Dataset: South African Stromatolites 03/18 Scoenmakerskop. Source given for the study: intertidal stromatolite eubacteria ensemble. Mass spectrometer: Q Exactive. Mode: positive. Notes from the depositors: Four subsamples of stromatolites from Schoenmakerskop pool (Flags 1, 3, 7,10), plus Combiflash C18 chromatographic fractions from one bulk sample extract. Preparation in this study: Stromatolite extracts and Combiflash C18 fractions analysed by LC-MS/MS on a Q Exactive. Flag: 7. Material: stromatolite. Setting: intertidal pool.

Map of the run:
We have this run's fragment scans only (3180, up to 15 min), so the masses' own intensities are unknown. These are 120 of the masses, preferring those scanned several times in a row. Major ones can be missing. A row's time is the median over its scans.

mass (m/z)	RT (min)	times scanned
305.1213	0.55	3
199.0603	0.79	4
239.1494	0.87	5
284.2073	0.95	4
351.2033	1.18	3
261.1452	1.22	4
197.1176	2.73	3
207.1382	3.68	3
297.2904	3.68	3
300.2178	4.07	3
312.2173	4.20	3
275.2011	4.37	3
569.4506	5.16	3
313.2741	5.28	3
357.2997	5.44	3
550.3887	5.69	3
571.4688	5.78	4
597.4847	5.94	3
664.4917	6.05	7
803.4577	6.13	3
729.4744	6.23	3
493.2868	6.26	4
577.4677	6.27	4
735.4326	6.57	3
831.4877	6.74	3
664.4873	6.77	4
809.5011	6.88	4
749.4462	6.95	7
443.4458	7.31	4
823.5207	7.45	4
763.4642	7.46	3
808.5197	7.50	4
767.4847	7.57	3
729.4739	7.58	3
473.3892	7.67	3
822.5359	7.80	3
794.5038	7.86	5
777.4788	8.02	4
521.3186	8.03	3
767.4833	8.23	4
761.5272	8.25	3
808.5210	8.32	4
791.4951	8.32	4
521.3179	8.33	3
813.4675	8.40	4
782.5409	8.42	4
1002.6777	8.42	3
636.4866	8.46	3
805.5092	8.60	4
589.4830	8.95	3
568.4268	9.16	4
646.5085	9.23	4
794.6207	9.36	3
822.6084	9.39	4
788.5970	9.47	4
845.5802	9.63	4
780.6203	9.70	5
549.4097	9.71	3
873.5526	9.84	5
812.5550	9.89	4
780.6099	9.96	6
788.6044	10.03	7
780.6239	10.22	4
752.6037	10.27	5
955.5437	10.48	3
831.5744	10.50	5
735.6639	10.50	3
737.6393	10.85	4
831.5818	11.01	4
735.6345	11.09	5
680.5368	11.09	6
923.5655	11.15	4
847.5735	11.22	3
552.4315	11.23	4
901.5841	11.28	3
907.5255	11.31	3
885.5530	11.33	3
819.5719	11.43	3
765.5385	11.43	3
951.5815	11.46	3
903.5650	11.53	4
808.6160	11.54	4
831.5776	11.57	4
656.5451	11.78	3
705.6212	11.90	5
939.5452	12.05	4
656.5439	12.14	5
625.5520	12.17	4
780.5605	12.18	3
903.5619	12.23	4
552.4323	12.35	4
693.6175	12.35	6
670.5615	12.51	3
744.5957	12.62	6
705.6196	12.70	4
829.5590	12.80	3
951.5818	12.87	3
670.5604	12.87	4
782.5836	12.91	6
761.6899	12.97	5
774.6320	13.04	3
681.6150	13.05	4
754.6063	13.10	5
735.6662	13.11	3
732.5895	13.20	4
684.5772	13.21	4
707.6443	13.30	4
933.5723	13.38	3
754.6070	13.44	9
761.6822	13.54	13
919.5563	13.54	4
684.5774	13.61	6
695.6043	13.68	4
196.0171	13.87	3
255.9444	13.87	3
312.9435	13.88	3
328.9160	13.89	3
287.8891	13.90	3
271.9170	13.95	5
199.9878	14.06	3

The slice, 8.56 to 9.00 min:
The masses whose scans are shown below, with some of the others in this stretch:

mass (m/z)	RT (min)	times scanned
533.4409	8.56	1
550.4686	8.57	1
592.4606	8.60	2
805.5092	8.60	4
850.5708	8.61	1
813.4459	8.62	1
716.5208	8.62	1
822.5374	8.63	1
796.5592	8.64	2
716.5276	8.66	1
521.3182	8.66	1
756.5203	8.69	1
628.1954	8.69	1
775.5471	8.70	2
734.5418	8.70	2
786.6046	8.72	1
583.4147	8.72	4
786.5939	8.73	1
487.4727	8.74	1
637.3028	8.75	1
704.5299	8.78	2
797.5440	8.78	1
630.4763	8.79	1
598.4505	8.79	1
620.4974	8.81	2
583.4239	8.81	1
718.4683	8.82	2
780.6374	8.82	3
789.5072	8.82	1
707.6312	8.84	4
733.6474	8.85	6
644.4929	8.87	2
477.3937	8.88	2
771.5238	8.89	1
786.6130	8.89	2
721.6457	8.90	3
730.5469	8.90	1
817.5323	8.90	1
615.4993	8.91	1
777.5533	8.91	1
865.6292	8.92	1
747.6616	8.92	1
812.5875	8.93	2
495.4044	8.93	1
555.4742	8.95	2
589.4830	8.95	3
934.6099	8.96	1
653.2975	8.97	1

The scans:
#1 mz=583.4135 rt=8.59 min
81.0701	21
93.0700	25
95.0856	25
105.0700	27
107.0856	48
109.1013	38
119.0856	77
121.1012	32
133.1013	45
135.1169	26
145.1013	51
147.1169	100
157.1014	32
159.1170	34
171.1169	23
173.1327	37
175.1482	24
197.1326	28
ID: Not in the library, but it fragments like Astaxanthin (CC(C=CC=C(C)C=CC1C(C)C(=O)C(=O)CC1(C)C)=CC=CC=C(C)C=CC=C(C)C=CC1C(C)C(=O)C(=O)CC1(C)C) offset by -13.9793 = +H2 -O. Ion C40H55O3+, neutral C40H54O3. Likely change: a carbonyl reduced to CH2. The scaffold is a hypothesis.
Fragment ions: 81.0701 C6H9+; 93.0700 C7H9+; 95.0856 C7H11+; 105.0700 C8H9+; 107.0856 C8H11+; 109.1013 C8H13+; 119.0856 C9H11+; 121.1012 C9H13+; 133.1013 C10H13+; 135.1169 C10H15+; 145.1013 C11H13+; 147.1169 C11H15+; 157.1014 C12H13+; 159.1170 C12H15+; 171.1169 C13H15+; 173.1327 C13H17+; 175.1482 C13H19+; 197.1326 C15H17+

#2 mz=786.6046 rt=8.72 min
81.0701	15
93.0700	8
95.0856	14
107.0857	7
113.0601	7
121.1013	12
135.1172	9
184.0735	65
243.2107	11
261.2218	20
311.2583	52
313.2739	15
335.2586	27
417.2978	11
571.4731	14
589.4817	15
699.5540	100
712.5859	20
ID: PC 36:2, C44H84NO8P, [M+H]+; phosphatidylcholine by its class-specific fragments. Sum composition; the individual chains are not resolved.
Fragment ions: 81.0701 C6H9+; 93.0700 C7H9+; 95.0856 C7H11+; 107.0857 C8H11+; 113.0601 C6H9O2+; 121.1013 C9H13+; 135.1172 C10H15+; 184.0735 C5H15NO4P+; 243.2107 C18H27+; 261.2218 C18H29O+; 311.2583 C19H35O3+; 313.2739 C19H37O3+; 335.2586 C21H35O3+; 589.4817 C37H65O5+

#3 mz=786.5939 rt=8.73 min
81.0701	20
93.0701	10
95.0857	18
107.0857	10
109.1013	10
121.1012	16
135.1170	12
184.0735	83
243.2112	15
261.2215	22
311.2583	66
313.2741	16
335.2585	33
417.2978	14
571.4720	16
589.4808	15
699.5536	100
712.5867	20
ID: Fragments with one fitting formula: 135.1170 C10H15+, 121.1012 C9H13+, 109.1013 C8H13+, 107.0857 C8H11+, 95.0857 C7H11+, 93.0701 C7H9+, 81.0701 C6H9+.

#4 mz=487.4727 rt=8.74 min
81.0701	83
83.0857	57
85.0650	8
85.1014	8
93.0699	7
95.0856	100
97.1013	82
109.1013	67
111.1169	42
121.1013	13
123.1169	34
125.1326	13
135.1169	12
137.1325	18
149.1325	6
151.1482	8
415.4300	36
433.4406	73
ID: [M+H]+ of C30H62O4; a weak lead is triacontane-1,3,27,29-tetrol, CC(O)CC(O)CCCCCCCCCCCCCCCCCCCCCCCC(O)CCO or something close to it. Class: Fatty Acyls.
Fragment ions: 81.0701 C6H9+; 83.0857 C6H11+; 85.0650 C5H9O+; 85.1014 C6H13+; 93.0699 C7H9+; 95.0856 C7H11+; 97.1013 C7H13+; 109.1013 C8H13+; 111.1169 C8H15+; 121.1013 C9H13+; 123.1169 C9H15+; 125.1326 C9H17+; 135.1169 C10H15+; 137.1325 C10H17+; 149.1325 C11H17+; 151.1482 C11H19+; 415.4300 C30H55+; 433.4406 C30H57O+ loss of 3 H2O
Ranked candidates for C30H62O4 [M+H]+: triacontane-1,3,27,29-tetrol, CC(O)CC(O)CCCCCCCCCCCCCCCCCCCCCCCC(O)CCO 0.14; none of these 0.86

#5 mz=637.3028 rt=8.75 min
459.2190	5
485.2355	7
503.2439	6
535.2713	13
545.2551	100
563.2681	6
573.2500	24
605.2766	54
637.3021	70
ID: Ion C37H41N4O6+, likely [M+H]+ of C37H40N4O6; structure open.
Fragment ions: 535.2713 C33H35N4O3+; 545.2551 C34H33N4O3+ loss of C3H8O3; 563.2681 C34H35N4O4+ loss of C3H6O2; 573.2500 C35H33N4O4+; 605.2766 C36H37N4O5+ loss of CH4O; 637.3021 C37H41N4O6+ precursor
Ranked candidates for C37H40N4O6 [M+H]+: C=Cc1c(C)c2cc3nc(c(CC(=O)OC)c4nc(cc5[nH]c(cc1[nH]2)c(C)c5CC)C(C)=C4C(=O)OC)C(=CCC(=O)OC)C3C 0.26; C=Cc1c(C)c2cc3nc(c(CCC(=O)OC)c4nc(cc5[nH]c(cc1[nH]2)c(C)c5CC)C(C)=C4C(=O)OC)C(CCC(=O)O)=C3C 0.03; none of these 0.71

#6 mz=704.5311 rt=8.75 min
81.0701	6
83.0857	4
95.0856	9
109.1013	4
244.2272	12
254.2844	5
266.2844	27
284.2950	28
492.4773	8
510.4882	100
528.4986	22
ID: [M+H]+ of C38H73NO10; a weak lead is Alpha-Galactouronosylceramide II, CCCCCCCCCCCCCCCC(O)C(COC1OC(C(=O)O)C(O)C(O)C1O)NC(=O)C(O)CCCCCCCCCCCC or something close to it. Class: Sphingolipids.
Fragment ions: 81.0701 C6H9+; 83.0857 C6H11+; 95.0856 C7H11+; 109.1013 C8H13+; 244.2272 C14H30NO2+; 254.2844 C17H36N+; 266.2844 C18H36N+; 284.2950 C18H38NO+; 492.4773 C32H62NO2+; 510.4882 C32H64NO3+; 528.4986 C32H66NO4+

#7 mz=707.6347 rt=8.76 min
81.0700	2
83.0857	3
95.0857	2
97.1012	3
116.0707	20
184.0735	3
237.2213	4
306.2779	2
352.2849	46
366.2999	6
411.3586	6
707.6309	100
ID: Fragments with one fitting formula: 116.0707 C5H10NO2+, 97.1012 C7H13+, 95.0857 C7H11+, 83.0857 C6H11+, 81.0700 C6H9+.

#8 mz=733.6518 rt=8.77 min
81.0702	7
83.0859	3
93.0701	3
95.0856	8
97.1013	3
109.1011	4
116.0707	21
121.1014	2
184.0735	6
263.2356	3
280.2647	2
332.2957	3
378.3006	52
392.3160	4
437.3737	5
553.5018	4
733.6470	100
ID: Fragments with one fitting formula: 116.0707 C5H10NO2+, 109.1011 C8H13+, 97.1013 C7H13+, 95.0856 C7H11+, 93.0701 C7H9+, 83.0859 C6H11+, 81.0702 C6H9+.

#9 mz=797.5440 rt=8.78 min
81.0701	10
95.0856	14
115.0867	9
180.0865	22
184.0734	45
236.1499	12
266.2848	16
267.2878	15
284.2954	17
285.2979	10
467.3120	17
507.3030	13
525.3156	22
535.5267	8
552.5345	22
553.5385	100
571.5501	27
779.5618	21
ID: Fragments with one fitting formula: 115.0867 C5H11N2O+, 95.0856 C7H11+, 81.0701 C6H9+.

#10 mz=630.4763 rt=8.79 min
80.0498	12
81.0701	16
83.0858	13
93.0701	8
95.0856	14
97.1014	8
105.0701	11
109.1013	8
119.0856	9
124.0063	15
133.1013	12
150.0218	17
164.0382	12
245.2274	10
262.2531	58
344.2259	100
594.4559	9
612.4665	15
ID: Ion C35H68NO6S+, likely [M+H]+ of C35H67NO6S; structure open. Class: Fatty Acyls.
Fragment ions: 80.0498 C5H6N+; 81.0701 C6H9+; 83.0858 C6H11+; 93.0701 C7H9+; 95.0856 C7H11+; 97.1014 C7H13+; 105.0701 C8H9+; 109.1013 C8H13+; 119.0856 C9H11+; 124.0063 C2H6NO3S+; 133.1013 C10H13+; 150.0218 C4H8NO3S+; 164.0382 C5H10NO3S+; 245.2274 C18H29+; 262.2531 C18H32N+; 344.2259 C18H34NO3S+; 594.4559 C35H64NO4S+ loss of 2 H2O; 612.4665 C35H66NO5S+ loss of H2O

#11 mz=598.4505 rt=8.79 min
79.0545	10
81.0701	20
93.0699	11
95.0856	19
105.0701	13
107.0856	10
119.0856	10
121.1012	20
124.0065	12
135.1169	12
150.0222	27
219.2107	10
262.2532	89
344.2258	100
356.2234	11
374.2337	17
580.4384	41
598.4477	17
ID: Neutral losses: H2O to 580.4384. Fragments with one fitting formula: 135.1169 C10H15+, 121.1012 C9H13+, 119.0856 C9H11+, 107.0856 C8H11+, 105.0701 C8H9+, 95.0856 C7H11+, 93.0699 C7H9+, 81.0701 C6H9+, 79.0545 C6H7+.

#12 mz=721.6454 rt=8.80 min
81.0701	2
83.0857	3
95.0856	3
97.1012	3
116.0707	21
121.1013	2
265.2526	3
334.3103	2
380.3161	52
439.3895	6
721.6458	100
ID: Candidate ion formulas, none certain: C44H85N2O5+ 0.40. Fragments with one fitting formula: 116.0707 C5H10NO2+, 97.1012 C7H13+, 95.0856 C7H11+, 83.0857 C6H11+.

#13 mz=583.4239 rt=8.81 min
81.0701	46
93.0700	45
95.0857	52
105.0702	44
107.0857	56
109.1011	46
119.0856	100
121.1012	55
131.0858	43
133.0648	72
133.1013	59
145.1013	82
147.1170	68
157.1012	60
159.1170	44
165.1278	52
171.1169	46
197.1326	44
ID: Candidate ion formulas, none certain: C33H59O8+ 0.18. Fragments with one fitting formula: 171.1169 C13H15+, 165.1278 C11H17O+, 159.1170 C12H15+, 157.1012 C12H13+, 147.1170 C11H15+, 145.1013 C11H13+, 133.1013 C10H13+, 131.0858 C10H11+, 121.1012 C9H13+, 119.0856 C9H11+, 109.1011 C8H13+, 107.0857 C8H11+, 105.0702 C8H9+, 95.0857 C7H11+, 93.0700 C7H9+, 81.0701 C6H9+.

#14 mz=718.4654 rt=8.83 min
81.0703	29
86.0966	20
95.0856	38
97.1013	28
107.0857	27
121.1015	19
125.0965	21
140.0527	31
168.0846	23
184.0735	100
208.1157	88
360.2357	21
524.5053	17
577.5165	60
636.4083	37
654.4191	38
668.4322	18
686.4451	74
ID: Fragments with one fitting formula: 125.0965 C8H13O+, 121.1015 C9H13+, 107.0857 C8H11+, 97.1013 C7H13+, 95.0856 C7H11+, 86.0966 C5H12N+, 81.0703 C6H9+.

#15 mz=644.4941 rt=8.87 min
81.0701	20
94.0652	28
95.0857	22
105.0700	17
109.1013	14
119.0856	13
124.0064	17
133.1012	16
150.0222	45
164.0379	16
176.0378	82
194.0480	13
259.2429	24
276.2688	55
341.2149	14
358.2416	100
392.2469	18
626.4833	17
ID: Best ion formula, uncertain: C36H70NO6S+.
Fragment ions: 81.0701 C6H9+; 94.0652 C6H8N+; 95.0857 C7H11+; 105.0700 C8H9+; 109.1013 C8H13+; 119.0856 C9H11+; 124.0064 C2H6NO3S+; 133.1012 C10H13+; 150.0222 C4H8NO3S+; 164.0379 C5H10NO3S+; 176.0378 C6H10NO3S+; 194.0480 C6H12NO4S+; 259.2429 C19H31+; 276.2688 C19H34N+; 341.2149 C19H33O3S+; 358.2416 C19H36NO3S+; 392.2469 C19H38NO5S+; 626.4833 C36H68NO5S+ loss of H2O
Ranked candidates for C36H69NO6S [M+H]+: CCCCCCCCCCC=CCCC=CC(O)C(CS(=O)(=O)O)NC(=O)C(O)CCCCCCCCCCCCCCC 0.09; CC(C)CCCCCCCC=CCCC=CC(O)C(CS(=O)(=O)O)NC(=O)CC(O)CCCCCCCCCCCC(C)C (in silico) 0.06; none of these 0.85

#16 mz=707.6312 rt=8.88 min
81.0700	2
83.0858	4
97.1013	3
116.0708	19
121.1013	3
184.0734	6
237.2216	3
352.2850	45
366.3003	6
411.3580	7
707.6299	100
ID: Candidate ion formulas, none certain: C43H83N2O5+ 0.45. Fragments with one fitting formula: 121.1013 C9H13+, 116.0708 C5H10NO2+, 97.1013 C7H13+, 83.0858 C6H11+.

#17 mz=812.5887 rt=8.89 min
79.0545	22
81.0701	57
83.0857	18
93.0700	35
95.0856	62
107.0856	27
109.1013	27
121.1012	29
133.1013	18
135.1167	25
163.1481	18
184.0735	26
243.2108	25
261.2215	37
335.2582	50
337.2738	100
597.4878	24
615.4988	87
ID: Fragments with one fitting formula: 163.1481 C12H19+, 135.1167 C10H15+, 133.1013 C10H13+, 121.1012 C9H13+, 109.1013 C8H13+, 107.0856 C8H11+, 95.0856 C7H11+, 93.0700 C7H9+, 83.0857 C6H11+, 81.0701 C6H9+, 79.0545 C6H7+.

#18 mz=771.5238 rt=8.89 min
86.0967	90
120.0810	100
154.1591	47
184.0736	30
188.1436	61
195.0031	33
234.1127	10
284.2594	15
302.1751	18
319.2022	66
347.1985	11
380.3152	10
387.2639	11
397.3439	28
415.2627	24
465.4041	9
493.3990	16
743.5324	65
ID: Fragments with one fitting formula: 154.1591 C10H20N+, 120.0810 C8H10N+, 86.0967 C5H12N+. Commonly read as 120.0810 (phenylalanine immonium), though other structures fit.

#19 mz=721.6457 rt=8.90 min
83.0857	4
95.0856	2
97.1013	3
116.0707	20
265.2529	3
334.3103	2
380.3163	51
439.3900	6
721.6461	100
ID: Candidate ion formulas, none certain: C44H85N2O5+ 0.40. Fragments with one fitting formula: 116.0707 C5H10NO2+, 97.1013 C7H13+, 83.0857 C6H11+.

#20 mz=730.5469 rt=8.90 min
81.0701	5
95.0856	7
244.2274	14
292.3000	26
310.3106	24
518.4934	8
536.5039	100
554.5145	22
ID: Ion C40H76NO10+, likely [M+H]+ of C40H75NO10; structure open.
Fragment ions: 81.0701 C6H9+; 95.0856 C7H11+; 244.2274 C14H30NO2+; 292.3000 C20H38N+; 310.3106 C20H40NO+; 518.4934 C34H64NO2+; 536.5039 C34H66NO3+; 554.5145 C34H68NO4+
Ranked candidates for C40H75NO10 [M+H]+: CCCCCCC=CCCCCCCCCCC(O)C(COC1OC(C(=O)O)C(O)C(O)C1O)NC(=O)C(O)CCCCCCCCCCCC 0.45; none of these 0.55

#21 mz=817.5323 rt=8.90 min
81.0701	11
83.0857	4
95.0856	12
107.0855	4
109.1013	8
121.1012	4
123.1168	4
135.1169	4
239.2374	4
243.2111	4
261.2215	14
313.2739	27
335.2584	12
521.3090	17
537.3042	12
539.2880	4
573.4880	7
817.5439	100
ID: Fragments with one fitting formula: 135.1169 C10H15+, 123.1168 C9H15+, 121.1012 C9H13+, 109.1013 C8H13+, 107.0855 C8H11+, 95.0856 C7H11+, 83.0857 C6H11+, 81.0701 C6H9+.

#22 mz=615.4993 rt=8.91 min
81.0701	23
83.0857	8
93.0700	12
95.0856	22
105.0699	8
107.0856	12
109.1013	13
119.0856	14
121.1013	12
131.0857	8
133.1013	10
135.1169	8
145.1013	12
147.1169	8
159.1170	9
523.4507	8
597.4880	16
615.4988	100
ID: Ion formula C39H67O5+; adduct and structure open.
Fragment ions: 81.0701 C6H9+; 83.0857 C6H11+; 93.0700 C7H9+; 95.0856 C7H11+; 105.0699 C8H9+; 107.0856 C8H11+; 109.1013 C8H13+; 119.0856 C9H11+; 121.1013 C9H13+; 131.0857 C10H11+; 133.1013 C10H13+; 135.1169 C10H15+; 145.1013 C11H13+; 147.1169 C11H15+; 159.1170 C12H15+; 523.4507 C36H59O2+ loss of C3H8O3; 597.4880 C39H65O4+ loss of H2O; 615.4988 C39H67O5+ precursor

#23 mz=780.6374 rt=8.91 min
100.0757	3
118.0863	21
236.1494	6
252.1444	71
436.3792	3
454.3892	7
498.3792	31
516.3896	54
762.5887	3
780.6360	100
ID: Best ion formula, uncertain: C46H86NO8+.
Fragment ions: 100.0757 C5H10NO+; 118.0863 C5H12NO2+; 236.1494 C10H22NO5+; 252.1444 C10H22NO6+; 436.3792 C27H50NO3+; 454.3892 C27H52NO4+; 498.3792 C28H52NO6+; 516.3896 C28H54NO7+; 780.6360 C46H86NO8+ precursor

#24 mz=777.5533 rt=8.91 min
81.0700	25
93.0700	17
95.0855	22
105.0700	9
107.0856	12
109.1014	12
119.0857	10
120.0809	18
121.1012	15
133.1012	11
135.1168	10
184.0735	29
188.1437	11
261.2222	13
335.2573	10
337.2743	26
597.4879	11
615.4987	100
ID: Neutral losses: C6H10O5 to 615.4987, C6H12O6 to 597.4879. Fragments with one fitting formula: 135.1168 C10H15+, 133.1012 C10H13+, 121.1012 C9H13+, 120.0809 C8H10N+, 119.0857 C9H11+, 109.1014 C8H13+, 107.0856 C8H11+, 105.0700 C8H9+, 95.0855 C7H11+, 93.0700 C7H9+, 81.0700 C6H9+. Commonly read as 120.0809 (phenylalanine immonium), though other structures fit.

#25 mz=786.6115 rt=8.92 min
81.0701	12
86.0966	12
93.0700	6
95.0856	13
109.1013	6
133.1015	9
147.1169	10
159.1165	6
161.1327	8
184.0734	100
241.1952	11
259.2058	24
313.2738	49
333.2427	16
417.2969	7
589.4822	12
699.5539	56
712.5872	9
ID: Fragments with one fitting formula: 161.1327 C12H17+, 159.1165 C12H15+, 147.1169 C11H15+, 133.1015 C10H13+, 109.1013 C8H13+, 95.0856 C7H11+, 93.0700 C7H9+, 86.0966 C5H12N+, 81.0701 C6H9+.

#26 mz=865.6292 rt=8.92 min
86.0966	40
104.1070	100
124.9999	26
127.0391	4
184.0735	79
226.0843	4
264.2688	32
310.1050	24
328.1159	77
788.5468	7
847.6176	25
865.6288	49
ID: Best ion formula, uncertain: C45H90N2O11P+.
Fragment ions: 86.0966 C5H12N+; 104.1070 C5H14NO+; 124.9999 C2H6O4P+; 127.0391 C6H7O3+; 184.0735 C5H15NO4P+; 226.0843 C7H17NO5P+; 264.2688 C18H34N+; 310.1050 C11H21NO7P+; 328.1159 C11H23NO8P+; 788.5468 C42H79NO10P+; 847.6176 C45H88N2O10P+ loss of H2O; 865.6288 C45H90N2O11P+ precursor

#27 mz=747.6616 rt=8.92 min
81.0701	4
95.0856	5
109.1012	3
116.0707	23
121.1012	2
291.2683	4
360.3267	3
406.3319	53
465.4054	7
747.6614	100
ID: Candidate ion formulas, none certain: C46H87N2O5+ 0.33. Fragments with one fitting formula: 116.0707 C5H10NO2+, 109.1012 C8H13+, 95.0856 C7H11+, 81.0701 C6H9+.

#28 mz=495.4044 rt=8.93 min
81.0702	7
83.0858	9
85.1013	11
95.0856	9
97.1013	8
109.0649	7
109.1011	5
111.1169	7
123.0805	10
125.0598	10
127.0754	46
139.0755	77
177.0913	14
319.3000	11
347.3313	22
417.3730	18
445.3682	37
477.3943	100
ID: Ion formula C30H55O5+; adduct and structure open.
Fragment ions: 81.0702 C6H9+; 83.0858 C6H11+; 85.1013 C6H13+; 95.0856 C7H11+; 97.1013 C7H13+; 109.0649 C7H9O+; 109.1011 C8H13+; 111.1169 C8H15+; 123.0805 C8H11O+; 125.0598 C7H9O2+; 127.0754 C7H11O2+; 139.0755 C8H11O2+; 177.0913 C11H13O2+; 319.3000 C22H39O+; 347.3313 C24H43O+; 417.3730 C28H49O2+ loss of C2H6O3; 445.3682 C29H49O3+; 477.3943 C30H53O4+ loss of H2O

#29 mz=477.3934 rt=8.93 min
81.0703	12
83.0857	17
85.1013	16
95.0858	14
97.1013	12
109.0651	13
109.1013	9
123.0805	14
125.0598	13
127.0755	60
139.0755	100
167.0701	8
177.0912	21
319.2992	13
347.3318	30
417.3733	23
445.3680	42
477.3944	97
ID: Ion formula C30H53O4+; adduct and structure open.
Fragment ions: 81.0703 C6H9+; 83.0857 C6H11+; 85.1013 C6H13+; 95.0858 C7H11+; 97.1013 C7H13+; 109.0651 C7H9O+; 109.1013 C8H13+; 123.0805 C8H11O+; 125.0598 C7H9O2+; 127.0755 C7H11O2+; 139.0755 C8H11O2+; 167.0701 C9H11O3+; 177.0912 C11H13O2+; 319.2992 C22H39O+; 347.3318 C24H43O+; 417.3733 C28H49O2+ loss of C2H4O2; 445.3680 C29H49O3+ loss of CH4O; 477.3944 C30H53O4+ precursor

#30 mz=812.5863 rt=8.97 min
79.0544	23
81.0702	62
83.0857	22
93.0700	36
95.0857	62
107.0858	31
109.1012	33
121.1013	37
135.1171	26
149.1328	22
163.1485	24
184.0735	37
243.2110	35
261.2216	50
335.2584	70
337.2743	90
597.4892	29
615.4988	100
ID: Fragments with one fitting formula: 163.1485 C12H19+, 149.1328 C11H17+, 135.1171 C10H15+, 121.1013 C9H13+, 109.1012 C8H13+, 107.0858 C8H11+, 95.0857 C7H11+, 93.0700 C7H9+, 83.0857 C6H11+, 81.0702 C6H9+, 79.0544 C6H7+.

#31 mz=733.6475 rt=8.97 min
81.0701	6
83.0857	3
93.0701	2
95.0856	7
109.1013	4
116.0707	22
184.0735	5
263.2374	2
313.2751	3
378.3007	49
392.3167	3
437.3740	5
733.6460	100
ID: Candidate ion formulas, none certain: C45H85N2O5+ 0.21. Fragments with one fitting formula: 116.0707 C5H10NO2+, 109.1013 C8H13+, 95.0856 C7H11+, 83.0857 C6H11+, 81.0701 C6H9+.

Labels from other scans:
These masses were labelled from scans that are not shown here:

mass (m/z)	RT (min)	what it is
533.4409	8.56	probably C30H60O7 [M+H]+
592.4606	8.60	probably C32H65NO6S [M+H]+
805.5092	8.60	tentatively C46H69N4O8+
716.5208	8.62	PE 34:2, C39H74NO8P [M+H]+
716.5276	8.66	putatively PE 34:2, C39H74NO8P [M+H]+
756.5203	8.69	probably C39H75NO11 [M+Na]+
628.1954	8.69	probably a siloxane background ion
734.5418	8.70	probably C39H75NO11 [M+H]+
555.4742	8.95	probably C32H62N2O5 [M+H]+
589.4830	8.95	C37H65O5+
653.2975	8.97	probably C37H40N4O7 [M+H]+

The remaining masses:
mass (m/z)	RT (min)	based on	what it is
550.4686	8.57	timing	probably [M+NH4]+ of the molecule that gives 533.4409 (C30H60O7)
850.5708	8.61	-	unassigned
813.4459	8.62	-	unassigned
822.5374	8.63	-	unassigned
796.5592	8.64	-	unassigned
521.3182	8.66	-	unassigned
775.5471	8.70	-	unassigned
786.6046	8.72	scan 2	PC 36:2, C44H84NO8P [M+H]+
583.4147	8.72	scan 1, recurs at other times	C40H55O3+ (perhaps background, or a peak's tail)
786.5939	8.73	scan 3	unassigned
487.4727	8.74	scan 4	tentatively triacontane-1,3,27,29-tetrol or an isomer, C30H62O4 [M+H]+
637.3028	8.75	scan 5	probably C37H40N4O6 [M+H]+
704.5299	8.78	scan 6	tentatively Alpha-Galactouronosylceramide II or an isomer, C38H73NO10 [M+H]+
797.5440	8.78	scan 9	unassigned
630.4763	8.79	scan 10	probably C35H67NO6S [M+H]+
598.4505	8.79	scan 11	unassigned
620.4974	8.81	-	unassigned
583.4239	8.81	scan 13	unassigned
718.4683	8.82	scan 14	unassigned
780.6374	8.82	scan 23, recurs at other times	tentatively C46H86NO8+ (perhaps background, or a peak's tail)
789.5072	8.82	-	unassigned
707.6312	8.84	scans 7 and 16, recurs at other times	unassigned (perhaps background, or a peak's tail)
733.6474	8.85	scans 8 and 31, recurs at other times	unassigned (perhaps background, or a peak's tail)
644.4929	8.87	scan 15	tentatively C36H70NO6S+
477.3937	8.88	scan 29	C30H53O4+
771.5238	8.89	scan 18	unassigned
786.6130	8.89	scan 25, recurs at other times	unassigned (perhaps background, or a peak's tail)
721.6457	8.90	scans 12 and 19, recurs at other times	unassigned (perhaps background, or a peak's tail)
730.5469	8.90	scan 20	probably C40H75NO10 [M+H]+
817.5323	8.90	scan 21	unassigned
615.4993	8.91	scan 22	C39H67O5+
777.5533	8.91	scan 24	unassigned
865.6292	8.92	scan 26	tentatively C45H90N2O11P+
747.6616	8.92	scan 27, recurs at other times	unassigned (perhaps background, or a peak's tail)
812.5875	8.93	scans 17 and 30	unassigned
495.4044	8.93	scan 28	C30H55O5+
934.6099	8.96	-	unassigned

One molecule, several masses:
- At 8.56 min, 2 masses probably come from one molecule, C30H60O7: 533.4409 [M+H]+ and 550.4686 [M+NH4]+.